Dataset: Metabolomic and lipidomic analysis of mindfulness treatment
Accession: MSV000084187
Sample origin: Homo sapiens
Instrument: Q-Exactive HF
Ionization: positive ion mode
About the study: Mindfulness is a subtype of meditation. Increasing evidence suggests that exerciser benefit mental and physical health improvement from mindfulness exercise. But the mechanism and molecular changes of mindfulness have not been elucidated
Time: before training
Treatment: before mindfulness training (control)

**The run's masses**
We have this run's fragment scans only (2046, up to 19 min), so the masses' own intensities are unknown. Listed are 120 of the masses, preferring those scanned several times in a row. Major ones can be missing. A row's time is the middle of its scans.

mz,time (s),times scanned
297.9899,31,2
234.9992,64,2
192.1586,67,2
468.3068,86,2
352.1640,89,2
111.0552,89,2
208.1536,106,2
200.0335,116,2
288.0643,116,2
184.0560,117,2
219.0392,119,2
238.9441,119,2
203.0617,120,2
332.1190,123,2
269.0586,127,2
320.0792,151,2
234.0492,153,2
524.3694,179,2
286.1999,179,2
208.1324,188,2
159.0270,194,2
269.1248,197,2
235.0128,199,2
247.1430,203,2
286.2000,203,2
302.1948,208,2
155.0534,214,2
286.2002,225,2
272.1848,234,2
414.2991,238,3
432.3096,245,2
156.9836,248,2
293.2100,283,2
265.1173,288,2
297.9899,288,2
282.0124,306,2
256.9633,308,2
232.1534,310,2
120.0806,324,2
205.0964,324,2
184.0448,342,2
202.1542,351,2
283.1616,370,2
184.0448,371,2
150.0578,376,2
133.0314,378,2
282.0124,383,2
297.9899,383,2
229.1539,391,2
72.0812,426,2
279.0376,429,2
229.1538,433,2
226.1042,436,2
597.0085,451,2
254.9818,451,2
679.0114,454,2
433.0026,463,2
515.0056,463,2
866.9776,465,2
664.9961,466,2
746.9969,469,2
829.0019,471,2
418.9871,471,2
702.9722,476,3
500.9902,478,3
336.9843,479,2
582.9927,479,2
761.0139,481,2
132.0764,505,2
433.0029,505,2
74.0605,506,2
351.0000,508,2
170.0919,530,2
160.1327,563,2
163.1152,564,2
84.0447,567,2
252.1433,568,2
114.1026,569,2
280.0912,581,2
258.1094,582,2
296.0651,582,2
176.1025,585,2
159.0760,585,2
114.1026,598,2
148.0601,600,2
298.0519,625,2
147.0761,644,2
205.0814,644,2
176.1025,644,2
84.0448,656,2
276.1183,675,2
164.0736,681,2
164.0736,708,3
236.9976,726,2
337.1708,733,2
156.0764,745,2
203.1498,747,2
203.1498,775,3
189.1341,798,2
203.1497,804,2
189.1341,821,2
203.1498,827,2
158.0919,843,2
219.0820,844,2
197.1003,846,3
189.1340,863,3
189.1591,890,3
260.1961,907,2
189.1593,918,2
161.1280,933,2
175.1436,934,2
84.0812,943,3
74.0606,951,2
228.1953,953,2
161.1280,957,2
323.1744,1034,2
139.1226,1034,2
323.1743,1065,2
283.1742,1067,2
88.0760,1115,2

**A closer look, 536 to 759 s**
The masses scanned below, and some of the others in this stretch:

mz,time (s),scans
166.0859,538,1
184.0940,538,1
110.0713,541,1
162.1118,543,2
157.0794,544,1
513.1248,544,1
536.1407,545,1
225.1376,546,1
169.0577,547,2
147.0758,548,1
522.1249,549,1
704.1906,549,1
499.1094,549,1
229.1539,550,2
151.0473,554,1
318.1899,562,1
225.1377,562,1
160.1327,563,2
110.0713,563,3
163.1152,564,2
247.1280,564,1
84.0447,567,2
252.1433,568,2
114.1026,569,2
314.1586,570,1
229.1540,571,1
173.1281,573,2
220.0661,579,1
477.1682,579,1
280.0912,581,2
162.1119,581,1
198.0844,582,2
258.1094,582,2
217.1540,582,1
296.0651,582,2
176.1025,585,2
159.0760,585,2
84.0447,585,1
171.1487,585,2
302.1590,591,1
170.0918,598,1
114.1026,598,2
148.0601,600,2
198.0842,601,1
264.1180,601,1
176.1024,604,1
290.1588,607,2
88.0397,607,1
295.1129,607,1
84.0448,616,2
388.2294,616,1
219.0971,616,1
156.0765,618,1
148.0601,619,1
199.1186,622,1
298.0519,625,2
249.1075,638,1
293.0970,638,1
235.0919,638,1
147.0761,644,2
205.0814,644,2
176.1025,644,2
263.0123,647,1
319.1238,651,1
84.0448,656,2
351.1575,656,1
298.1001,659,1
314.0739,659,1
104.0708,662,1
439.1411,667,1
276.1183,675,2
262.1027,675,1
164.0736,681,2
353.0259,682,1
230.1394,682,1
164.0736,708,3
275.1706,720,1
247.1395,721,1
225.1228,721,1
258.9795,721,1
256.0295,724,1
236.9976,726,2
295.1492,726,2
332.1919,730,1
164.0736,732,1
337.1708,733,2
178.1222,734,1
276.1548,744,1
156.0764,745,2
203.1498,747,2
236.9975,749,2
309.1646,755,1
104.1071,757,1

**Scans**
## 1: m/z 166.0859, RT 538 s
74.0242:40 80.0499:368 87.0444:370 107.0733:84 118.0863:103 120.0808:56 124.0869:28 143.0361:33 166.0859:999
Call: The ion is C9H12NO2+.
Peak assignments:
- 74.0242 C2H4NO2+ loss of C7H8
- 80.0499 C5H6N+ loss of C4H6O2
- 87.0444 C4H7O2+ loss of C5H5N
- 107.0733 C7H9N+•
- 120.0808 C8H10N+ loss of CH2O2
- 166.0859 C9H12NO2+ precursor

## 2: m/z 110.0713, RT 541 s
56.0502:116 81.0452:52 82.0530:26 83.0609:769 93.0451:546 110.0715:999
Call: The ion is C5H8N3+.
Peak assignments:
- 56.0502 C3H6N+ loss of C2H2N2
- 81.0452 C4H5N2+ loss of CH3N
- 83.0609 C4H7N2+ loss of HCN
- 93.0451 C5H5N2+ loss of NH3
- 110.0715 C5H8N3+ precursor

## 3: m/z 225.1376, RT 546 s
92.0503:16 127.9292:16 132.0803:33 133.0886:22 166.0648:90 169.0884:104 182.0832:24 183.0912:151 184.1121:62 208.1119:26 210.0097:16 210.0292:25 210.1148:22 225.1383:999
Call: The ion is C15H17N2+.
Peak assignments:
- 92.0503 C6H6N+
- 132.0803 C9H10N+ loss of C6H7N
- 166.0648 C12H8N+ loss of C3H9N
- 169.0884 C12H11N+•
- 182.0832 C12H10N2+•
- 183.0912 C12H11N2+ loss of C3H6
- 184.1121 C13H14N+ loss of C2H3N
- 208.1119 C15H14N+ loss of NH3
- 210.1148 C14H14N2+•
- 225.1383 C15H17N2+ precursor

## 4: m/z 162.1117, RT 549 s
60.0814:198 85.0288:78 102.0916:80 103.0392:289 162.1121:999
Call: The ion is C7H16NO3+.
Peak assignments:
- 60.0814 C3H10N+
- 85.0288 C4H5O2+
- 102.0916 C5H12NO+ loss of C2H4O2
- 103.0392 C4H7O3+ loss of C3H9N
- 162.1121 C7H16NO3+ precursor

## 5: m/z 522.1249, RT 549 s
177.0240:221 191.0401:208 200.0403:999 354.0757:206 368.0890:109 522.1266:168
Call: Candidate ion formulas, none certain: C27H21N3NaO7+, score 0.14. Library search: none.

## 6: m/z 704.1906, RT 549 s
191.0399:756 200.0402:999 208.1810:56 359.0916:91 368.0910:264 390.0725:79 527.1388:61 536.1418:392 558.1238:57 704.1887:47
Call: Formula only (level 4): C29H32F3N3O14, [M+H]+.
Peak assignments:
- 200.0402 C4H10NO8+
- 208.1810 C12H22N3+
- 390.0725 C17H13FN3O7+
- 704.1887 C29H33F3N3O14+ precursor

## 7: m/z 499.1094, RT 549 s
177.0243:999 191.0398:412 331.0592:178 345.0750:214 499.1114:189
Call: Candidate ion formulas, none certain: C25H20N2NaO8+, score 0.27. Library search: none.

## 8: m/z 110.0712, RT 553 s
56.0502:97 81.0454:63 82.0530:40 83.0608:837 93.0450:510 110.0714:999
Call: Ion C5H8N3+, likely [M+H]+ of C5H7N3; structure open.
Structure candidates for C5H7N3 [M+H]+, most likely first:
- 7% 2-(1H-imidazol-5-yl)ethenamine, NC=Cc1cnc[nH]1
- 4% 3,4-diaminopyridine, N=c1cc[nH]cc1N
- 89% other
Peak assignments:
- 56.0502 C3H6N+ loss of C2H2N2
- 81.0454 C4H5N2+ loss of CH3N
- 83.0608 C4H7N2+ loss of HCN
- 93.0450 C5H5N2+ loss of NH3
- 110.0714 C5H8N3+ precursor

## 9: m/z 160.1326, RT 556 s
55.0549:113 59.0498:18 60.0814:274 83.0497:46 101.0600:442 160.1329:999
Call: The ion is C8H18NO2+.
Peak assignments:
- 55.0549 C4H7+
- 59.0498 C3H7O+
- 60.0814 C3H10N+
- 83.0497 C5H7O+
- 101.0600 C5H9O2+ loss of C3H9N
- 160.1329 C8H18NO2+ precursor

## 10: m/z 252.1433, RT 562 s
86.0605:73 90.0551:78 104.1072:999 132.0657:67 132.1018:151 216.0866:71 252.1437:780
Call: Ion formula probably C10H22NO6+.
Peak assignments:
- 86.0605 C4H8NO+
- 90.0551 C3H8NO2+
- 104.1072 C5H14NO+
- 132.0657 C5H10NO3+
- 132.1018 C6H14NO2+
- 252.1437 C10H22NO6+ precursor

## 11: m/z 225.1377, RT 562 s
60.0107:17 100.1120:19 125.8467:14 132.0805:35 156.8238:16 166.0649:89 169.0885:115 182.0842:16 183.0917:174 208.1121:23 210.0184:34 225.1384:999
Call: Ion C15H17N2+, likely [M+H]+ of C15H16N2; structure open.
Peak assignments:
- 132.0805 C9H10N+ loss of C6H7N
- 166.0649 C12H8N+ loss of C3H9N
- 169.0885 C12H11N+•
- 183.0917 C12H11N2+ loss of C3H6
- 208.1121 C15H14N+ loss of NH3
- 225.1384 C15H17N2+ precursor

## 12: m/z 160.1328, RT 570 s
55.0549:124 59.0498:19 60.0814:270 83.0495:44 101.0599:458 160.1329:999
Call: The ion is C8H18NO2+.
Peak assignments:
- 55.0549 C4H7+
- 59.0498 C3H7O+
- 60.0814 C3H10N+
- 83.0495 C5H7O+
- 101.0599 C5H9O2+ loss of C3H9N
- 160.1329 C8H18NO2+ precursor

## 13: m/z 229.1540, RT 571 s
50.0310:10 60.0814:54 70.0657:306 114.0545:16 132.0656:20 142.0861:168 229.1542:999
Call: The ion is C11H21N2O3+. Likely class: Carboxylic acids and derivatives.
Peak assignments:
- 60.0814 C3H10N+
- 70.0657 C4H8N+
- 114.0545 C5H8NO2+
- 132.0656 C5H10NO3+ loss of C6H11N
- 142.0861 C7H12NO2+ loss of C4H9NO
- 229.1542 C11H21N2O3+ precursor

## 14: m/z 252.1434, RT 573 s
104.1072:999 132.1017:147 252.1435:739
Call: Ion formula probably C10H22NO6+.
Peak assignments:
- 104.1072 C5H14NO+
- 132.1017 C6H14NO2+
- 252.1435 C10H22NO6+ precursor

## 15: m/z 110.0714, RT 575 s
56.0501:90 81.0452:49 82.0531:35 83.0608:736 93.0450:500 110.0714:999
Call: Ion C5H8N3+, likely [M+H]+ of C5H7N3; structure open.
Structure candidates for C5H7N3 [M+H]+, most likely first:
- 7% 2-(1H-imidazol-5-yl)ethenamine, NC=Cc1cnc[nH]1
- 4% 3,4-diaminopyridine, N=c1cc[nH]cc1N
- 89% other
Peak assignments:
- 56.0501 C3H6N+ loss of C2H2N2
- 81.0452 C4H5N2+ loss of CH3N
- 83.0608 C4H7N2+ loss of HCN
- 93.0450 C5H5N2+ loss of NH3
- 110.0714 C5H8N3+ precursor

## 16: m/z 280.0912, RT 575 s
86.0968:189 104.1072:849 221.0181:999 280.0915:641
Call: Glycero-3-phosphocholine, C[N+](C)(C)CCOP(=O)([O-])OCC(O)CO; C8H20NO6P, [M+Na]+. No standard was run. Likely class: Glycerophospholipids.
Structure candidates for C8H20NO6P [M+Na]+, most likely first:
- 98% Glycero-3-phosphocholine, C[N+](C)(C)CCOP(=O)([O-])OCC(O)CO
- 2% other
Peak assignments:
- 86.0968 C5H12N+
- 104.1072 C5H14NO+ choline
- 221.0181 C5H11NaO6P+ loss of C3H9N
- 280.0915 C8H20NNaO6P+ precursor

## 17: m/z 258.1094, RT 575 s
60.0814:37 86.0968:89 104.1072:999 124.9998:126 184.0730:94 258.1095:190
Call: Elutes with scan 16, and together they fit one molecule, C8H20NO6P, as [M+Na]+ there and [M+H]+ here. From this scan alone: Glycero-3-phosphocholine, C8H21NO6P, [M]+, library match (level 2). SMILES C[N+](C)(C)CCOP(=O)(O)OCC(O)CO. Class: Lipids and lipid-like molecules > Glycerophospholipids.
Peak assignments:
- 60.0814 C3H10N+
- 86.0968 C5H12N+
- 104.1072 C5H14NO+
- 124.9998 C2H6O4P+
- 184.0730 C5H15NO4P+ loss of C3H6O2
- 258.1095 C8H21NO6P+ precursor

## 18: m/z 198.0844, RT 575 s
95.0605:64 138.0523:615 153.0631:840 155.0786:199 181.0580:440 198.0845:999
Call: C6H13N3O3, seen as [M+Na]+. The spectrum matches Citrulline, NC(=O)NCCCC(N)C(=O)O (MSI level 2). Belongs to Carboxylic acids and derivatives.
Peak assignments:
- 138.0523 C5H9NNaO2+ loss of CH4N2O
- 153.0631 C5H10N2NaO2+ loss of CH3NO
- 155.0786 C5H12N2NaO2+ loss of HNCO
- 181.0580 C6H10N2NaO3+ loss of NH3
- 198.0845 C6H13N3NaO3+ precursor

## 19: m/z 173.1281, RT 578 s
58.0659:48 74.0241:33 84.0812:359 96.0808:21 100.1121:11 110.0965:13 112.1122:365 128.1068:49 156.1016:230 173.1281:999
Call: Ion C8H17N2O2+, likely [M+H]+ of C8H16N2O2; structure open.
Structure candidates for C8H16N2O2 [M+H]+, most likely first:
- 18% 2-amino-3-(1-methylpyrrolidin-2-yl)propanoic acid, CN1CCCC1CC(N)C(=O)O
- 82% other
Peak assignments:
- 58.0659 C3H8N+
- 74.0241 C2H4NO2+ loss of C6H13N
- 84.0812 C5H10N+ loss of C3H7NO2
- 96.0808 C6H10N+ loss of C2H7NO2
- 112.1122 C7H14N+ loss of CH3NO2
- 128.1068 C7H14NO+ loss of CH3NO
- 156.1016 C8H14NO2+ loss of NH3
- 173.1281 C8H17N2O2+ precursor

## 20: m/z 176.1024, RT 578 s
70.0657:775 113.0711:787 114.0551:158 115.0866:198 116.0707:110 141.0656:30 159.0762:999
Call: Comes out with scan 18, and together they fit one molecule, C6H13N3O3, as [M+Na]+ there and [M+H]+ here. Putatively Citrulline (C6H13N3O3, [M+H]+): NC(=O)NCCCC(N)C(=O)O.
Peak assignments:
- 70.0657 C4H8N+
- 113.0711 C5H9N2O+ loss of CH5NO2
- 114.0551 C5H8NO2+ loss of CH6N2O
- 115.0866 C5H11N2O+ loss of CH3NO2
- 116.0707 C5H10NO2+ loss of CH4N2O
- 141.0656 C6H9N2O2+ loss of H2O + NH3
- 159.0762 C6H11N2O3+ loss of NH3

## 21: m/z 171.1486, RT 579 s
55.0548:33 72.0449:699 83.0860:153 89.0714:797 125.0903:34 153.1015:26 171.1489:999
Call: Ion C9H19N2O+, likely [M+H]+ of C9H18N2O; structure open.
Structure candidates for C9H18N2O [M+H]+, most likely first:
- 28% 3-Cyclohexyl-1,1-dimethylurea, CN(C)C(=O)NC1CCCCC1
- 72% other
Peak assignments:
- 55.0548 C4H7+
- 72.0449 C3H6NO+ loss of C6H13N
- 83.0860 C6H11+ loss of C3H8N2O
- 89.0714 C3H9N2O+ loss of C6H10
- 171.1489 C9H19N2O+ precursor

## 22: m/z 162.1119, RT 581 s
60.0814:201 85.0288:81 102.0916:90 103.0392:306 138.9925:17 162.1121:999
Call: The ion is C7H16NO3+.
Peak assignments:
- 60.0814 C3H10N+
- 85.0288 C4H5O2+
- 102.0916 C5H12NO+ loss of C2H4O2
- 103.0392 C4H7O3+ loss of C3H9N
- 162.1121 C7H16NO3+ precursor

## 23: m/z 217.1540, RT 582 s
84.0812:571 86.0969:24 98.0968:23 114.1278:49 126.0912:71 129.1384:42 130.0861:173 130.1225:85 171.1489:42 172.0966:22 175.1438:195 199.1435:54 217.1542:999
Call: Tentatively N2-acetyl,N6,N6-dimethyllysine, CC(=O)NC(CCCCN(C)C)C(=O)O (C10H20N2O3, [M+H]+). Likely class: Carboxylic acids and derivatives.
Structure candidates for C10H20N2O3 [M+H]+, most likely first:
- 69% N2-acetyl,N6,N6-dimethyllysine, CC(=O)NC(CCCCN(C)C)C(=O)O
- 31% other
Peak assignments:
- 84.0812 C5H10N+
- 86.0969 C5H12N+
- 98.0968 C6H12N+
- 114.1278 C7H16N+
- 126.0912 C7H12NO+ loss of C3H9NO2
- 129.1384 C7H17N2+ loss of C3H4O3
- 130.0861 C6H12NO2+ loss of C4H9NO
- 130.1225 C7H16NO+ loss of C3H5NO2
- 171.1489 C9H19N2O+ loss of CH2O2
- 175.1438 C8H19N2O2+ loss of C2H2O
- 199.1435 C10H19N2O2+ loss of H2O
- 217.1542 C10H21N2O3+ precursor

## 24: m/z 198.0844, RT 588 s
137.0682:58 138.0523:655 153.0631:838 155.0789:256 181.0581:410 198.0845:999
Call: Level 2: Citrulline | C6H13N3O3 | [M+Na]+ | NC(=O)NCCCC(N)C(=O)O. Class: Organic acids and derivatives / Carboxylic acids and derivatives.
Peak assignments:
- 137.0682 C5H10N2NaO+ loss of CH3NO2
- 138.0523 C5H9NNaO2+ loss of CH4N2O
- 153.0631 C5H10N2NaO2+ loss of CH3NO
- 155.0789 C5H12N2NaO2+ loss of HNCO
- 181.0581 C6H10N2NaO3+ loss of NH3
- 198.0845 C6H13N3NaO3+ precursor

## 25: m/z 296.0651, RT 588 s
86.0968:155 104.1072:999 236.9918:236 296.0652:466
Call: This mass peaks at the same time as that of scan 16, and together they fit one molecule, C8H20NO6P, as [M+Na]+ there and [M+K]+ here. Likely Glycero-3-phosphocholine, C[N+](C)(C)CCOP(=O)([O-])OCC(O)CO (C8H20NO6P, [M+K]+). Likely class: Glycerophospholipids.
Structure candidates for C8H20NO6P [M+K]+, most likely first:
- 87% Glycero-3-phosphocholine, C[N+](C)(C)CCOP(=O)([O-])OCC(O)CO
- 13% other
Peak assignments:
- 86.0968 C5H12N+
- 104.1072 C5H14NO+ choline
- 236.9918 C5H11KO6P+ loss of C3H9N
- 296.0652 C8H20KNO6P+ precursor

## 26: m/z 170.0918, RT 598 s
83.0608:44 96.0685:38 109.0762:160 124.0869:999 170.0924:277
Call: Likely 1-Methyl-L-histidine, Cn1cnc(CC(N)C(=O)O)c1 or a close isomer (C7H11N3O2, [M+H]+).
Structure candidates for C7H11N3O2 [M+H]+, most likely first:
- 39% 1-Methyl-L-histidine, Cn1cnc(CC(N)C(=O)O)c1
- 4% 3-methylhistidine, Cn1cncc1CC(N)C(=O)O
- 57% other
Peak assignments:
- 83.0608 C4H7N2+ loss of C3H5NO2
- 109.0762 C6H9N2+ loss of CH3NO2
- 124.0869 C6H10N3+ loss of CH2O2
- 170.0924 C7H12N3O2+ precursor

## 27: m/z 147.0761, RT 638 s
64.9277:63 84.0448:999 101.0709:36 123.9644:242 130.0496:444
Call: Likely Glutamine, NC(=O)CCC(N)C(=O)O (C5H10N2O3, [M+H]+). Likely class: Carboxylic acids and derivatives.
Structure candidates for C5H10N2O3 [M+H]+, most likely first:
- 73% Glutamine, NC(=O)CCC(N)C(=O)O
- 27% other
Peak assignments:
- 84.0448 C4H6NO+ loss of CH5NO2
- 130.0496 C5H8NO3+ loss of NH3

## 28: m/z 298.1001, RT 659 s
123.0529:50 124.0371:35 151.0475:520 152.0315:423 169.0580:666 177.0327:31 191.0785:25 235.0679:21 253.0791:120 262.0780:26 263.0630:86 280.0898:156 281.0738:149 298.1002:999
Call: Likely gamma-Glutamylglutamine, NC(=O)CCC(NC(=O)CCC(N)C(=O)O)C(=O)O (C10H17N3O6, [M+Na]+). Likely class: Carboxylic acids and derivatives.
Structure candidates for C10H17N3O6 [M+Na]+, most likely first:
- 85% gamma-Glutamylglutamine, NC(=O)CCC(NC(=O)CCC(N)C(=O)O)C(=O)O
- 15% other
Peak assignments:
- 123.0529 C4H8N2NaO+
- 124.0371 C4H7NNaO2+
- 151.0475 C5H8N2NaO2+
- 152.0315 C5H7NNaO3+
- 169.0580 C5H10N2NaO3+
- 253.0791 C9H14N2NaO5+ loss of CH3NO
- 280.0898 C10H15N3NaO5+ loss of H2O
- 281.0738 C10H14N2NaO6+ loss of NH3
- 298.1002 C10H17N3NaO6+ precursor

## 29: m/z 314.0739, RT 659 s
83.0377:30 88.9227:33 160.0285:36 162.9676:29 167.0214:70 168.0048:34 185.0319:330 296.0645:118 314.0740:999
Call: Appears at about the same time as scan 28, and the two masses fit one molecule, C10H17N3O6, as [M+Na]+ there and [M+K]+ here. Tentatively gamma-Glutamylglutamine, NC(=O)CCC(NC(=O)CCC(N)C(=O)O)C(=O)O (C10H17N3O6, [M+K]+). Likely class: Carboxylic acids and derivatives. Another ion of the same compound would help confirm this.
Peak assignments:
- 160.0285 C8H9KO+•
- 167.0214 C5H8KN2O2+
- 185.0319 C5H10KN2O3+
- 296.0645 C10H15KN3O5+ loss of H2O
- 314.0740 C10H17KN3O6+ precursor

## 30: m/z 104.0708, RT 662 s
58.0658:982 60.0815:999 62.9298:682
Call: Ion C4H10NO2+, likely [M+H]+ of C4H9NO2; structure open.
Structure candidates for C4H9NO2 [M+H]+, most likely first:
- 12% N-Ethylglycine, CCNCC(=O)O
- 11% 2-aminobutyric acid, CCC(N)C(=O)O
- 6% Dimethylglycine, CN(C)CC(=O)O
- 4% Methyl L-alaninate, COC(=O)C(C)N
- 67% other
Peak assignments:
- 58.0658 C3H8N+ loss of CH2O2
- 60.0815 C3H10N+ loss of CO2

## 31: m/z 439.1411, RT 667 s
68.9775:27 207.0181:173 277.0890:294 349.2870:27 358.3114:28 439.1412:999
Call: Ion formula probably C15H28NaO13+.
Structure candidates for C15H28O13 [M+Na]+, most likely first:
- 22% OCC(O)COC1OC(CO)C(OC2OC(CO)C(O)C(O)C2O)C(O)C1O
- 3% OCC(O)COC1OC(C(O)CO)C(O)C1OC1OC(CO)C(O)C(O)C1O
- 75% other
Peak assignments:
- 277.0890 C9H18NaO8+
- 439.1412 C15H28NaO13+ precursor

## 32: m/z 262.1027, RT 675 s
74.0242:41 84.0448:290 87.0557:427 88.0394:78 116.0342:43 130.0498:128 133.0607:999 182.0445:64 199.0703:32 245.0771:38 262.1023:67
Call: Likely gamma-Glutamylasparagine, NC(=O)CC(NC(=O)CCC(N)C(=O)O)C(=O)O (C9H15N3O6, [M+H]+). Likely class: Carboxylic acids and derivatives.
Structure candidates for C9H15N3O6 [M+H]+, most likely first:
- 72% gamma-Glutamylasparagine, NC(=O)CC(NC(=O)CCC(N)C(=O)O)C(=O)O
- 3% glu-asn, NC(=O)CC(NC(=O)C(N)CCC(=O)O)C(=O)O
- 25% other
Peak assignments:
- 74.0242 C2H4NO2+
- 84.0448 C4H6NO+
- 87.0557 C3H7N2O+
- 88.0394 C3H6NO2+
- 116.0342 C4H6NO3+
- 130.0498 C5H8NO3+
- 133.0607 C4H9N2O3+
- 182.0445 C8H8NO4+
- 262.1023 C9H16N3O6+ precursor

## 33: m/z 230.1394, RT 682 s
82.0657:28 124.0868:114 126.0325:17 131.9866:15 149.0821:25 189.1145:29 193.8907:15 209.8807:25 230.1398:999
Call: The ion is C12H16N5+. Likely class: Diazines. This scan alone may not settle the call.
Peak assignments:
- 82.0657 C5H8N+
- 124.0868 C6H10N3+
- 149.0821 C7H9N4+ loss of C5H7N
- 189.1145 C10H13N4+ loss of C2H3N
- 230.1398 C12H16N5+ precursor

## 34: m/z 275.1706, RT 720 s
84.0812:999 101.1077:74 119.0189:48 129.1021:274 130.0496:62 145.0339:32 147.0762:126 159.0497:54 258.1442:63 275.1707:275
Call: [M+H]+ of C11H22N4O4; a weak lead is Lys-Gln, NCCCCC(N)C(=O)NC(CCC(N)=O)C(=O)O or something close to it. Likely class: Carboxylic acids and derivatives.
Peak assignments:
- 84.0812 C5H10N+
- 101.1077 C5H13N2+
- 129.1021 C6H13N2O+
- 130.0496 C5H8NO3+
- 147.0762 C5H11N2O3+
- 258.1442 C11H20N3O4+ loss of NH3
- 275.1707 C11H23N4O4+ precursor

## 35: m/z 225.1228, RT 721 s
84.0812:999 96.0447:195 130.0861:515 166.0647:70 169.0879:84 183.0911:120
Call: The ion is C11H17N2O3+. Likely class: Carboxylic acids and derivatives.
Peak assignments:
- 84.0812 C5H10N+
- 96.0447 C5H6NO+
- 130.0861 C6H12NO2+ loss of C5H5NO

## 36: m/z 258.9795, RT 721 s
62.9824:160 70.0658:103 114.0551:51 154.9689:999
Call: No confident formula. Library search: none.

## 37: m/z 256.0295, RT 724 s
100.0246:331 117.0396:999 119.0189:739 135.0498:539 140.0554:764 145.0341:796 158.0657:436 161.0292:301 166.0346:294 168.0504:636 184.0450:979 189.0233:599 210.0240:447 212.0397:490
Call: Neutral losses: CO2 to 212.0397, CH2O2 to 210.0240. No confident formula. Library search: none.

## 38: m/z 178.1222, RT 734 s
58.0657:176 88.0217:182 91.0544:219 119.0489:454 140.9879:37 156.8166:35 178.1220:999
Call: Tentatively trimethyl(phenacyl)azanium, C[N+](C)(C)CC(=O)c1ccccc1 (C11H16NO, [M]+).
Structure candidates for C11H16NO [M]+, most likely first:
- 51% trimethyl(phenacyl)azanium, C[N+](C)(C)CC(=O)c1ccccc1
- 49% other
Peak assignments:
- 58.0657 C3H8N+
- 91.0544 C7H7+ loss of C4H9NO
- 119.0489 C8H7O+ loss of C3H9N
- 178.1220 C11H16NO+ precursor

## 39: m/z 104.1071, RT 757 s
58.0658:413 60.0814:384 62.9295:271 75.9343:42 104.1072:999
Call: Likely Choline, C[N+](C)(C)CCO or a close isomer (C5H14NO, [M]+).
Structure candidates for C5H14NO [M]+, most likely first:
- 45% Choline, C[N+](C)(C)CCO
- 55% other
Peak assignments:
- 58.0658 C3H8N+ loss of C2H6O
- 60.0814 C3H10N+ loss of C2H4O
- 104.1072 C5H14NO+ precursor

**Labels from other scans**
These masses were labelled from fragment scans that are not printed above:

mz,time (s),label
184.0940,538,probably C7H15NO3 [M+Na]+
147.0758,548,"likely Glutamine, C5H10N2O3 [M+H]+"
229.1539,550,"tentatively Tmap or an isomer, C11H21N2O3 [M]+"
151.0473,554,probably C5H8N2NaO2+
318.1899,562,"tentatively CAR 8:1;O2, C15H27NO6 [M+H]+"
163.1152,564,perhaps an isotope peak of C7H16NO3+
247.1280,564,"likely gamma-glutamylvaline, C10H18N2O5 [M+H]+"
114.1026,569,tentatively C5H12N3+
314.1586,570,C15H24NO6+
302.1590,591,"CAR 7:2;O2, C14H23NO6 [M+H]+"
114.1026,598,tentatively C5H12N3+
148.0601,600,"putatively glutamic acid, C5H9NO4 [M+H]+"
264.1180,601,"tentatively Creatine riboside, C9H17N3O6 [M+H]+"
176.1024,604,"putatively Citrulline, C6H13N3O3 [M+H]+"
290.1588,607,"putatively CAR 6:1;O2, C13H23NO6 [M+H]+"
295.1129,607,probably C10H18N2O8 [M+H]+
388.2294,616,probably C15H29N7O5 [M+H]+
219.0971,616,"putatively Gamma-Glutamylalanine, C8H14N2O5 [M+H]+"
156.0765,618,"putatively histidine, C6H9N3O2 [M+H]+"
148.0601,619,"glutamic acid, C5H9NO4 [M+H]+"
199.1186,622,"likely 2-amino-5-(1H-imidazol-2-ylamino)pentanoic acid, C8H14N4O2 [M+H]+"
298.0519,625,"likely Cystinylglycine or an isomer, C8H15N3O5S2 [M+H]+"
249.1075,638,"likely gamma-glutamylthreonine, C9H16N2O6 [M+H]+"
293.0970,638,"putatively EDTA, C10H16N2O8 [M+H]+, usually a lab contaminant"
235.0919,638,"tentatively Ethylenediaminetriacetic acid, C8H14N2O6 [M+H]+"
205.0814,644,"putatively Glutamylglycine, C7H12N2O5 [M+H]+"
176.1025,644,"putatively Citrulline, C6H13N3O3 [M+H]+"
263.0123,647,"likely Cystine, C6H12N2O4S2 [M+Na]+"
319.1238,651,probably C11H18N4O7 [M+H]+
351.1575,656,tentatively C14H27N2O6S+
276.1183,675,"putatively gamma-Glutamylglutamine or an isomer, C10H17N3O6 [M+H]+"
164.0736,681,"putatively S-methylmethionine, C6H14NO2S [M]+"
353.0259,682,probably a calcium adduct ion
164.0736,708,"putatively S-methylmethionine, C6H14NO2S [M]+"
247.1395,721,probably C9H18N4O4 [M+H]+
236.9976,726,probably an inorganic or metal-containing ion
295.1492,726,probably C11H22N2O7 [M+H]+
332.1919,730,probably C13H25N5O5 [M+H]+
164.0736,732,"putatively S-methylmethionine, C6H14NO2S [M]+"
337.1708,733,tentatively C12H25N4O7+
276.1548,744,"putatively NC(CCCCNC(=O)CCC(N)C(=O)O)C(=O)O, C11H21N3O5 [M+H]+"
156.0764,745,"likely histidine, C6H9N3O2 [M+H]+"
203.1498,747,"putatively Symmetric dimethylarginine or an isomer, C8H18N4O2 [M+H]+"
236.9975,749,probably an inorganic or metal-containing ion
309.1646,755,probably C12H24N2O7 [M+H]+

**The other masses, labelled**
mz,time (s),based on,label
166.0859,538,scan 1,C9H12NO2+
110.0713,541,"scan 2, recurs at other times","C5H8N3+ (perhaps background, or a peak's tail)"
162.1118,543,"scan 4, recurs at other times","C7H16NO3+ (perhaps background, or a peak's tail)"
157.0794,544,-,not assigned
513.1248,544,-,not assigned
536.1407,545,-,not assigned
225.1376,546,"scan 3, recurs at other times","C15H17N2+ (perhaps background, or a peak's tail)"
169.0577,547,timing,probably [M+Na]+ of the molecule that gives 147.0758 (likely Glutamine)
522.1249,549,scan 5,not assigned
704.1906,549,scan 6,probably C29H32F3N3O14 [M+H]+
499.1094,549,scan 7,not assigned
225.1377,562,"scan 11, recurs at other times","probably C15H16N2 [M+H]+ (perhaps background, or a peak's tail)"
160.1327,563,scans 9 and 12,C8H18NO2+
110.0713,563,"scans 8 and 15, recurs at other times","probably C5H7N3 [M+H]+ (perhaps background, or a peak's tail)"
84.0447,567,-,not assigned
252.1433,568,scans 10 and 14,tentatively C10H22NO6+
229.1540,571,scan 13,C11H21N2O3+
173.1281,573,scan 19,probably C8H16N2O2 [M+H]+
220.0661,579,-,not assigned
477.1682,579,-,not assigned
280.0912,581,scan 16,"Glycero-3-phosphocholine, C8H20NO6P [M+Na]+"
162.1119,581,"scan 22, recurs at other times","C7H16NO3+ (perhaps background, or a peak's tail)"
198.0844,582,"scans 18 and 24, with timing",probably [M+Na]+ of the molecule that gives 176.1025 (putatively Citrulline)
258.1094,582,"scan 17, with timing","putatively Glycero-3-phosphocholine, C8H21NO6P [M]+, though it may just be [M+H]+ of the molecule that gives 280.0912 (Glycero-3-phosphocholine)"
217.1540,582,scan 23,"tentatively N2-acetyl,N6,N6-dimethyllysine, C10H20N2O3 [M+H]+"
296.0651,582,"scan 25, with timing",probably [M+K]+ of the molecule that gives 280.0912 (Glycero-3-phosphocholine)
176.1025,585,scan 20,"putatively Citrulline, C6H13N3O3 [M+H]+"
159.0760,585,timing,probably [M+H-NH3]+ of the molecule that gives 176.1025 (putatively Citrulline)
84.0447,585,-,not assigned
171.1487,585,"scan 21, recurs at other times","probably C9H18N2O [M+H]+ (perhaps background, or a peak's tail)"
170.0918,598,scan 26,"likely 1-Methyl-L-histidine or an isomer, C7H11N3O2 [M+H]+"
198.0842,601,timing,probably [M+Na]+ of the molecule that gives 176.1024 (putatively Citrulline)
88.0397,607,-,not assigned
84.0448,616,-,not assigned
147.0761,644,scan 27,"likely Glutamine, C5H10N2O3 [M+H]+"
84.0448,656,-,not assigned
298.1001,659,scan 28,"likely gamma-Glutamylglutamine, C10H17N3O6 [M+Na]+"
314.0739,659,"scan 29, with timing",probably [M+K]+ of the molecule that gives 298.1001 (likely gamma-Glutamylglutamine)
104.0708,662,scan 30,probably C4H9NO2 [M+H]+
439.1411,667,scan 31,tentatively C15H28NaO13+
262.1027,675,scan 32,"likely gamma-Glutamylasparagine, C9H15N3O6 [M+H]+"
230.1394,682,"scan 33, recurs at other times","probably C12H16N5+ (perhaps background, or a peak's tail)"
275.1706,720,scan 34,"tentatively Lys-Gln or an isomer, C11H22N4O4 [M+H]+"
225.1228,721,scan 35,C11H17N2O3+
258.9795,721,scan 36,not assigned
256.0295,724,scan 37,not assigned
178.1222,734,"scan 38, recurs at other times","tentatively trimethyl(phenacyl)azanium, C11H16NO [M]+ (perhaps background, or a peak's tail)"
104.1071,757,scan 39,"likely Choline or an isomer, C5H14NO [M]+"

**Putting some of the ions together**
- At 548 s, 2 masses probably come from one molecule, likely Glutamine (C5H10N2O3): 147.0758 [M+H]+ and 169.0577 [M+Na]+.
- At 581 s, 2 masses probably come from one molecule, Glycero-3-phosphocholine (C8H20NO6P): 280.0912 [M+Na]+ and 296.0651 [M+K]+.
- At 585 s, 3 masses probably come from one molecule, putatively Citrulline (C6H13N3O3): 176.1025 [M+H]+, 198.0844 [M+Na]+ and 159.0760 [M+H-NH3]+.
- At 604 s, 2 masses probably come from one molecule, putatively Citrulline (C6H13N3O3): 176.1024 [M+H]+ and 198.0842 [M+Na]+.
- At 659 s, 2 masses probably come from one molecule, likely gamma-Glutamylglutamine (C10H17N3O6): 298.1001 [M+Na]+ and 314.0739 [M+K]+.